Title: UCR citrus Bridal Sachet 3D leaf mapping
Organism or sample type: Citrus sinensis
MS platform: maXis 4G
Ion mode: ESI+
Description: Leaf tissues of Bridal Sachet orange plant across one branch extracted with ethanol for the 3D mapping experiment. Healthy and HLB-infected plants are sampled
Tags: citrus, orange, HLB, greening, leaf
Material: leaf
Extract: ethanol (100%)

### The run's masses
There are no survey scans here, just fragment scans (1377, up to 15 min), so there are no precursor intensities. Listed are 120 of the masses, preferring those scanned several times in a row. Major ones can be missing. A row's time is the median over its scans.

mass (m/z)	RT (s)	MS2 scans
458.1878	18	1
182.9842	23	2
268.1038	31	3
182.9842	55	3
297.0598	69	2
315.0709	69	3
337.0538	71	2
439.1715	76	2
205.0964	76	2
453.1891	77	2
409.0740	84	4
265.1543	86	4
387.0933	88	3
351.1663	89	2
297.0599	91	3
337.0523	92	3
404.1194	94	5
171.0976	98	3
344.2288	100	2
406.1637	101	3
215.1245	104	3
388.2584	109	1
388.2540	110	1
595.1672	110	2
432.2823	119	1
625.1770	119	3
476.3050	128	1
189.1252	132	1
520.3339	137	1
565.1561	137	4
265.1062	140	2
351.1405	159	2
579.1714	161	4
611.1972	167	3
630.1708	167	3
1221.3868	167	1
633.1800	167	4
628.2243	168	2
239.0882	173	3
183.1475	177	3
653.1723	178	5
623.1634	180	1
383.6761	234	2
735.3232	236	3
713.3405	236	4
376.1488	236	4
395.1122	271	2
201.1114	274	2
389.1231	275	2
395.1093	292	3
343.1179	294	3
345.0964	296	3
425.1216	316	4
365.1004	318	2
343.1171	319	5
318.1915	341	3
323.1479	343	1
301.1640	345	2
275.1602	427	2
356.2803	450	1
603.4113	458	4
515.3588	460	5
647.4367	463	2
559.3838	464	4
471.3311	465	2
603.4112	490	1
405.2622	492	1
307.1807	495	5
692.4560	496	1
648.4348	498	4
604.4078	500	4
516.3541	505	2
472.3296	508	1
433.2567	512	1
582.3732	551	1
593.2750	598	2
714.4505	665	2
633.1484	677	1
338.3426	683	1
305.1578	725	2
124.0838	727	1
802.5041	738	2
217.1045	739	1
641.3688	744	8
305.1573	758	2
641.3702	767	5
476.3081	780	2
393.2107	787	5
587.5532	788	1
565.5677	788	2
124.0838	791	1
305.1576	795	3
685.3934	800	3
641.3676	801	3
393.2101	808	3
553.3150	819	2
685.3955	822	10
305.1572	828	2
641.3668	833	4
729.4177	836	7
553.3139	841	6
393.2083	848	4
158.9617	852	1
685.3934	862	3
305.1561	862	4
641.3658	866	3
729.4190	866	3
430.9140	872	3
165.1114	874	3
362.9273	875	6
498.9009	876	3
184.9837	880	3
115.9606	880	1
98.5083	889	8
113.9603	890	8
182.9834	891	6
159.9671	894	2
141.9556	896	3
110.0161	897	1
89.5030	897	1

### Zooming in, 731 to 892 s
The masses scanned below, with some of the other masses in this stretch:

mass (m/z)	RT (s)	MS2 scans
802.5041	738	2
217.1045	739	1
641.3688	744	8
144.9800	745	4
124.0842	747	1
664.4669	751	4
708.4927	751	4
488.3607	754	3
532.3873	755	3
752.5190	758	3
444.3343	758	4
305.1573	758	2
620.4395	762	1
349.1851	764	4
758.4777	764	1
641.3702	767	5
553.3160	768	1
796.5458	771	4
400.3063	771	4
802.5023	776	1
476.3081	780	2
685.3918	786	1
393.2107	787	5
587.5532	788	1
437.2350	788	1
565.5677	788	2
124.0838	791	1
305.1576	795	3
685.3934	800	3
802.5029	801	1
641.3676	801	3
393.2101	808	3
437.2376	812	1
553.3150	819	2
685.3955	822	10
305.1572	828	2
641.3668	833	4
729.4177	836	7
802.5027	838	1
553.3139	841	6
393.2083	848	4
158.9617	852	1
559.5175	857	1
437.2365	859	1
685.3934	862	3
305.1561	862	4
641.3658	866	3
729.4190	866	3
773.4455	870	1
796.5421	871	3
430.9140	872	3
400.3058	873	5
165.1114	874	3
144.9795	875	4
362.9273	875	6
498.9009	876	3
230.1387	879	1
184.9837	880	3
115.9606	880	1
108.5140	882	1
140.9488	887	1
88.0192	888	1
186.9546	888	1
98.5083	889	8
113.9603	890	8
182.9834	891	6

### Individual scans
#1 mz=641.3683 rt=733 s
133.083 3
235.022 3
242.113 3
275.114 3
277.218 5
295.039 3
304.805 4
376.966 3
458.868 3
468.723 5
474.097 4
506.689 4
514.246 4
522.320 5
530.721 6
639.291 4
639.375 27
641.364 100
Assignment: The ion is C32H58KO10+. Another ion of the same compound would help confirm this.

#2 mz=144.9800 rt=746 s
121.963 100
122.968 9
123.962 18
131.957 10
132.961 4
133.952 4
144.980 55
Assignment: Reads as inorganic or metal-containing ion. This scan alone may not settle the call.

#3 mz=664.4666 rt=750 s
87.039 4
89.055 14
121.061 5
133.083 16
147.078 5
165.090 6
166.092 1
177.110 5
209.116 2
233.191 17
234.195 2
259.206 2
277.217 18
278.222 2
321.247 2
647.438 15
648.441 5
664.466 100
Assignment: Tentatively Oxtoxynol-10, CC(C)(C)CC(C)(C)c1ccc(OCCOCCOCCOCCOCCOCCOCCOCCOCCOCCO)cc1 (C34H62O11, [M+NH4]+). Likely class: Benzene and substituted derivatives.
Ranked candidates for C34H62O11 [M+NH4]+: Oxtoxynol-10, CC(C)(C)CC(C)(C)c1ccc(OCCOCCOCCOCCOCCOCCOCCOCCOCCOCCO)cc1: 0.59; CCCCCCCCc1ccc(OCCOCCOCCOCCOCCOCCOCCOCCOCCOCCO)cc1: 0.10; CCCCCC(C)(C)c1ccc(OCCOCCOCCOCCOCCOCCOCCOCCOCCOCCO)cc1: 0.04; not listed: 0.27
Fragment ions: 165.090 = C10H13O2+; 177.110 = C8H17O4+; 209.116 = C12H17O3+; 259.206 = C18H27O+; 277.217 = C18H29O2+; 647.438 = C34H63O11+ loss of NH3

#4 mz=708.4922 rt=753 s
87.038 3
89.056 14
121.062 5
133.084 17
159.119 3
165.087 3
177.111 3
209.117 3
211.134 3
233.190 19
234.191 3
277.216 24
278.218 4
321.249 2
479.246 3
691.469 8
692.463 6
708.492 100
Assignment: C36H70NO12+; most likely C36H66O12 as [M+NH4]+. No structure assigned. This scan alone may not settle the call.
Ranked candidates for C36H66O12 [M+NH4]+: Octoxynol-11, CC(C)(C)CC(C)(C)c1ccc(OCCOCCOCCOCCOCCOCCOCCOCCOCCOCCOCCO)cc1: 0.30; CCCCCCCCc1ccc(OCCOCCOCCOCCOCCOCCOCCOCCOCCOCCOCCO)cc1: 0.26; not listed: 0.44
Fragment ions: 177.111 = C8H17O4+; 209.117 = C12H17O3+; 277.216 = C18H29O2+; 479.246 = C22H39O11+; 708.492 = C36H70NO12+ precursor

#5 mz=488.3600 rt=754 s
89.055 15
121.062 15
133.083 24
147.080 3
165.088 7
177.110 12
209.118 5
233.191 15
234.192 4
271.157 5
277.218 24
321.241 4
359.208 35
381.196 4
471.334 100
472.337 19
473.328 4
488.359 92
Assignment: [M+NH4]+ of C26H46O7, probably CC(C)(C)CC(C)(C)c1ccc(OCCOCCOCCOCCOCCOCCO)cc1.
Ranked candidates for C26H46O7 [M+NH4]+: CC(C)(C)CC(C)(C)c1ccc(OCCOCCOCCOCCOCCOCCO)cc1: 0.75; not listed: 0.25
Fragment ions: 209.118 = C12H17O3+; 359.208 = C18H31O7+ from *c1ccc(OCCOCCOCCOCCOCCOCCO)cc1; 471.334 = C26H47O7+ loss of NH3; 488.359 = C26H50NO7+ precursor

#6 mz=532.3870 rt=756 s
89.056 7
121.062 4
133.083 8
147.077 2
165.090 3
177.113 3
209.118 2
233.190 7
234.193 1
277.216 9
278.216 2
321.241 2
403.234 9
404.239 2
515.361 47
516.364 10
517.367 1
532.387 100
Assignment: [M+NH4]+ of C28H50O8, probably CC(C)(C)CC(C)(C)c1ccc(OCCOCCOCCOCCOCCOCCOCCO)cc1. Likely class: Benzene and substituted derivatives.
Ranked candidates for C28H50O8 [M+NH4]+: CC(C)(C)CC(C)(C)c1ccc(OCCOCCOCCOCCOCCOCCOCCO)cc1: 0.76; CCCCCC(C)(C)c1ccc(OCCOCCOCCOCCOCCOCCOCCO)cc1: 0.04; not listed: 0.20
Fragment ions: 165.090 = C10H13O2+; 277.216 = C18H29O2+ from *CCOCCOc1ccc(C(C)(C)CC(C)(C)C)cc1; 403.234 = C20H35O8+ from *c1ccc(OCCOCCOCCOCCOCCOCCOCCO)cc1; 515.361 = C28H51O8+ loss of NH3; 532.387 = C28H54NO8+ precursor

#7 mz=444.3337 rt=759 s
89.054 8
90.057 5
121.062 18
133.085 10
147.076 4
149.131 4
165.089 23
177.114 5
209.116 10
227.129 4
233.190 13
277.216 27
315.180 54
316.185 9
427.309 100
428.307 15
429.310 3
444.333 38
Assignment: The ion is C24H46NO6+. This scan alone may not settle the call.

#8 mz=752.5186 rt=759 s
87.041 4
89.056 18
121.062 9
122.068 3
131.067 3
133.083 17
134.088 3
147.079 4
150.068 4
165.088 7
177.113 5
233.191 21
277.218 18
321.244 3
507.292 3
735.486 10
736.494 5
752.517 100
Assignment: The ion is C38H74NO13+. This scan alone may not settle the call.

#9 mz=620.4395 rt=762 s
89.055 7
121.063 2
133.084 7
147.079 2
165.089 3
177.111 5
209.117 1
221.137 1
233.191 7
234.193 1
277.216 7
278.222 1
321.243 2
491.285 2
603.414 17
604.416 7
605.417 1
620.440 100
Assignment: Tentatively Igepal CA, CC(C)(C)CC(C)(C)c1ccc(OCCOCCOCCOCCOCCOCCOCCOCCOCCO)cc1 (C32H58O10, [M+NH4]+).
Ranked candidates for C32H58O10 [M+NH4]+: Igepal CA, CC(C)(C)CC(C)(C)c1ccc(OCCOCCOCCOCCOCCOCCOCCOCCOCCO)cc1: 0.60; CCCCCCCCc1ccc(OCCOCCOCCOCCOCCOCCOCCOCCOCCO)cc1: 0.13; not listed: 0.27
Fragment ions: 121.063 = C8H9O+; 147.079 = C10H11O+; 165.089 = C10H13O2+; 177.111 = C8H17O4+; 209.117 = C12H17O3+; 221.137 = C10H21O5+; 277.216 = C18H29O2+; 321.243 = C20H33O3+; 491.285 = C24H43O10+; 603.414 = C32H59O10+ loss of NH3; 620.440 = C32H62NO10+ precursor

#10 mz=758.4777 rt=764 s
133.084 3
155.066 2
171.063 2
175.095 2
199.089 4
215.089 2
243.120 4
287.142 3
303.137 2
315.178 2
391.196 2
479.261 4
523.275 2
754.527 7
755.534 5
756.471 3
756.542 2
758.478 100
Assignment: The ion is C32H72NO18+. Another ion of the same compound would help confirm this.

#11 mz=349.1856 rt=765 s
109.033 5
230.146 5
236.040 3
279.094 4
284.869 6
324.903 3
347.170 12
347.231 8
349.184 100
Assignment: Tentative composition C18H23F2N4O+. This scan alone may not settle the call.

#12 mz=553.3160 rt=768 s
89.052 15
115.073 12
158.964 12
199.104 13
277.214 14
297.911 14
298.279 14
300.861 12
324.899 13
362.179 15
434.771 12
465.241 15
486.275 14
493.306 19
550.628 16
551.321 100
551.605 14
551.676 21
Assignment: Tentative composition C28H50KO8+. Another ion of the same compound would help confirm this.

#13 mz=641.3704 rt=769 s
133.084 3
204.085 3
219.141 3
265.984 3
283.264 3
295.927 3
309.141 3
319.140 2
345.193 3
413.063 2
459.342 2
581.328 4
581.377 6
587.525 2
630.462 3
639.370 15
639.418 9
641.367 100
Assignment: The ion is C32H58KO10+. Another ion of the same compound would help confirm this.

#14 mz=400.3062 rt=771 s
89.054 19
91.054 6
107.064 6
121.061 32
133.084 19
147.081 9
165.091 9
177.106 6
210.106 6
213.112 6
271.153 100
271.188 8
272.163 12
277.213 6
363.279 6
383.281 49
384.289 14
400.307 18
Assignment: Tentatively Triton X-45(n=4), CC(C)(C)CC(C)(C)c1ccc(OCCOCCOCCOCCO)cc1 (C22H38O5, [M+NH4]+). Likely class: Benzene and substituted derivatives.
Ranked candidates for C22H38O5 [M+NH4]+: Triton X-45(n=4), CC(C)(C)CC(C)(C)c1ccc(OCCOCCOCCOCCO)cc1: 0.67; not listed: 0.33
Fragment ions: 91.054 = C7H7+; 147.081 = C10H11O+; 165.091 = C10H13O2+; 213.112 = C11H17O4+; 271.153 = C14H23O5+; 271.188 = C15H27O4+; 383.281 = C22H39O5+ loss of NH3; 400.307 = C22H42NO5+ precursor

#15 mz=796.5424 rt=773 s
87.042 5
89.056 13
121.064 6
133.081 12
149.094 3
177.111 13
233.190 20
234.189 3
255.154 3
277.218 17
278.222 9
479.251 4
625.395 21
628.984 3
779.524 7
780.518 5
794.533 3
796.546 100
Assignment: Tentative composition C40H78NO14+.
Fragment ions: 87.042 = C4H7O2+; 121.064 = C8H9O+; 177.111 = C8H17O4+; 479.251 = C22H39O11+; 796.546 = C40H78NO14+ precursor

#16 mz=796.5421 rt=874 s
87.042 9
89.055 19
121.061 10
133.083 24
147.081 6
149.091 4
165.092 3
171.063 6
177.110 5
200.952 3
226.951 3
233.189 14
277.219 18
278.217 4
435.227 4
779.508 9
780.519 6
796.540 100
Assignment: Tentative composition C40H78NO14+. This scan alone may not settle the call.

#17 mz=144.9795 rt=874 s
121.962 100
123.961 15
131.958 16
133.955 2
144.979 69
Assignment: Reads as inorganic or metal-containing ion.

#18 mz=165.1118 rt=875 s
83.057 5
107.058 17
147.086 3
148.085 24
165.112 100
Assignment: Tentative composition C8H13N4+. This scan alone may not settle the call.

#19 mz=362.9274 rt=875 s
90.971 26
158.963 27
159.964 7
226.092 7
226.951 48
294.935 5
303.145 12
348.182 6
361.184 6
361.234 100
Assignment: Reads as salt cluster ion. This scan alone may not settle the call.

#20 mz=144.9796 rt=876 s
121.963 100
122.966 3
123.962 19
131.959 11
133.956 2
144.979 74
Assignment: Reads as inorganic or metal-containing ion. This scan alone may not settle the call.

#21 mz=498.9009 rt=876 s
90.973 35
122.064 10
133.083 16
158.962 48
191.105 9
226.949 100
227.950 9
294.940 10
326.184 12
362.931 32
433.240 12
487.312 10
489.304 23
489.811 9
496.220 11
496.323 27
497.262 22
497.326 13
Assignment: Reads as salt cluster ion. This scan alone may not settle the call.

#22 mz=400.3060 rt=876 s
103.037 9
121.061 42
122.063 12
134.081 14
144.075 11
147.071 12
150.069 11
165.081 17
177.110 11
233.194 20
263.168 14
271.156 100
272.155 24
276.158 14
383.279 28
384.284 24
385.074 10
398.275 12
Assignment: The ion is C22H42NO5+. This scan alone may not settle the call. Much of the strong signal is not assigned to this ion.

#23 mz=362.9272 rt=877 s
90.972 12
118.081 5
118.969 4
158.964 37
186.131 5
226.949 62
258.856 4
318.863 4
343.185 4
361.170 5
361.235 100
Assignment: Reads as salt cluster ion. This scan alone may not settle the call.

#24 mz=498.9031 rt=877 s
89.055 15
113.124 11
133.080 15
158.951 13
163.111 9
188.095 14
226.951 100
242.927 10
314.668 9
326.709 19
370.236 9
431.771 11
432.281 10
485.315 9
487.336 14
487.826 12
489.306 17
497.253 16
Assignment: Reads as salt cluster ion. This scan alone may not settle the call.

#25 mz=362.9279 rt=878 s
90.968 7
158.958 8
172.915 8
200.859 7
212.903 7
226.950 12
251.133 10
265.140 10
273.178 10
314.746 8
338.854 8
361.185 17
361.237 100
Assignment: Reads as salt cluster ion. This scan alone may not settle the call.

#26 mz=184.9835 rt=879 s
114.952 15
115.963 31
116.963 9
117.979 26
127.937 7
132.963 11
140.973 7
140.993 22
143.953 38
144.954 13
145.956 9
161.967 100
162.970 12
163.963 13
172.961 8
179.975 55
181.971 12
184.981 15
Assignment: Reads as inorganic or metal-containing ion.

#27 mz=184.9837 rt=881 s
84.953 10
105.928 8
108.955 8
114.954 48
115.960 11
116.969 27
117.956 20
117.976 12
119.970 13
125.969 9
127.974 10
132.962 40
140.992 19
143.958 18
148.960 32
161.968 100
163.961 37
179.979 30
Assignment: Reads as inorganic or metal-containing ion.

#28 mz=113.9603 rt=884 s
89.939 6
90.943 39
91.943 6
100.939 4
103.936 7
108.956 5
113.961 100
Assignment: Reads as inorganic or metal-containing ion. This scan alone may not settle the call.

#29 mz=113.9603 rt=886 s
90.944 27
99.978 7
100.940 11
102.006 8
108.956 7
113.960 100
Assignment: Reads as inorganic or metal-containing ion. This scan alone may not settle the call.

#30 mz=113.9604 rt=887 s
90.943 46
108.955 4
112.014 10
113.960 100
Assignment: Reads as inorganic or metal-containing ion. This scan alone may not settle the call.

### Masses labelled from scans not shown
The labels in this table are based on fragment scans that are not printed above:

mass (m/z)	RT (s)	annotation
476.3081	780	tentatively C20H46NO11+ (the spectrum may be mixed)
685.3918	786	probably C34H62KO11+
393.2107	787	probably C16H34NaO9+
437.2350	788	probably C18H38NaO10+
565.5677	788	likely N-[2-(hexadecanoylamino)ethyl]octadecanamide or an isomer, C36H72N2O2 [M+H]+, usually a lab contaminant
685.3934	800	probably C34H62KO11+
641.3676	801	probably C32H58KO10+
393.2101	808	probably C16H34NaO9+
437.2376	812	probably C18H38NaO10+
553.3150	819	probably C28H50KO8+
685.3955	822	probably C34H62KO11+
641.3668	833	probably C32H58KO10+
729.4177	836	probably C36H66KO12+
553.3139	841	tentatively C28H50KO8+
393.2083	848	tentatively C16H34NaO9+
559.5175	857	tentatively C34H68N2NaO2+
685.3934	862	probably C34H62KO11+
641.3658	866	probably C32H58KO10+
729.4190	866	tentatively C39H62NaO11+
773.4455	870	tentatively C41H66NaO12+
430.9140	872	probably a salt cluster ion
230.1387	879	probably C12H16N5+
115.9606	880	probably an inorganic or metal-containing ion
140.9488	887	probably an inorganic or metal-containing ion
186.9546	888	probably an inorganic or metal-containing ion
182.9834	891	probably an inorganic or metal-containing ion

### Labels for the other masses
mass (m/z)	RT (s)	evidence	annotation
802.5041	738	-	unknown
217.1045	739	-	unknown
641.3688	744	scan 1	probably C32H58KO10+
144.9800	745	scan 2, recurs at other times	probably an inorganic or metal-containing ion (perhaps background, or a peak's tail)
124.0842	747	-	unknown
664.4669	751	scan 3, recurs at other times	tentatively Oxtoxynol-10, C34H62O11 [M+NH4]+, usually a lab contaminant (perhaps background, or a peak's tail)
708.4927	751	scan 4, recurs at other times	probably C36H66O12 [M+NH4]+ (perhaps background, or a peak's tail)
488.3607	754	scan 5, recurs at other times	likely CC(C)(C)CC(C)(C)c1ccc(OCCOCCOCCOCCOCCOCCO)cc1, C26H46O7 [M+NH4]+, usually a lab contaminant (perhaps background, or a peak's tail)
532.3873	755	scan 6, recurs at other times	likely CC(C)(C)CC(C)(C)c1ccc(OCCOCCOCCOCCOCCOCCOCCO)cc1, C28H50O8 [M+NH4]+, usually a lab contaminant (perhaps background, or a peak's tail)
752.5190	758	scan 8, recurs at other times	probably C38H74NO13+ (perhaps background, or a peak's tail)
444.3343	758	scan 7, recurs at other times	probably C24H46NO6+ (perhaps background, or a peak's tail)
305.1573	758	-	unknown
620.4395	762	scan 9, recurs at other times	tentatively Igepal CA, C32H58O10 [M+NH4]+, usually a lab contaminant (perhaps background, or a peak's tail)
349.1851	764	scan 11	tentatively C18H23F2N4O+
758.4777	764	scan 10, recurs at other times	probably C32H72NO18+ (perhaps background, or a peak's tail)
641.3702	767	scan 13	probably C32H58KO10+
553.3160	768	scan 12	tentatively C28H50KO8+
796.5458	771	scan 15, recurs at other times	tentatively C40H78NO14+ (perhaps background, or a peak's tail)
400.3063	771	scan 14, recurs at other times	tentatively Triton X-45(n=4), C22H38O5 [M+NH4]+, usually a lab contaminant (perhaps background, or a peak's tail)
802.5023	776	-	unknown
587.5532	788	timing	probably [M+Na]+ of the molecule that gives 565.5677 (likely N-[2-(hexadecanoylamino)ethyl]octadecanamide or an isomer), usually a lab contaminant
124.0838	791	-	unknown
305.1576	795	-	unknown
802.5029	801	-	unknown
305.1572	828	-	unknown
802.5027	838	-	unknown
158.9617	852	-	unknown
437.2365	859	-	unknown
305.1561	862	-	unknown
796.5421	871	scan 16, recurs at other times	tentatively C40H78NO14+ (perhaps background, or a peak's tail)
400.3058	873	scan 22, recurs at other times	probably C22H42NO5+ (the spectrum may be mixed) (perhaps background, or a peak's tail)
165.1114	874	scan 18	tentatively C8H13N4+
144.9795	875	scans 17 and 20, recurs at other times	probably an inorganic or metal-containing ion (perhaps background, or a peak's tail)
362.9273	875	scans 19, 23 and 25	probably a salt cluster ion
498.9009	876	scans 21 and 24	probably a salt cluster ion
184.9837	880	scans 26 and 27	probably an inorganic or metal-containing ion
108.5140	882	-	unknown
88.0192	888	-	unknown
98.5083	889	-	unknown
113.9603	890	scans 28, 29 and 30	probably an inorganic or metal-containing ion

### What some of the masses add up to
- At 788 s, 2 masses probably come from one molecule, likely N-[2-(hexadecanoylamino)ethyl]octadecanamide or an isomer (C36H72N2O2), usually a lab contaminant: 565.5677 [M+H]+ and 587.5532 [M+Na]+.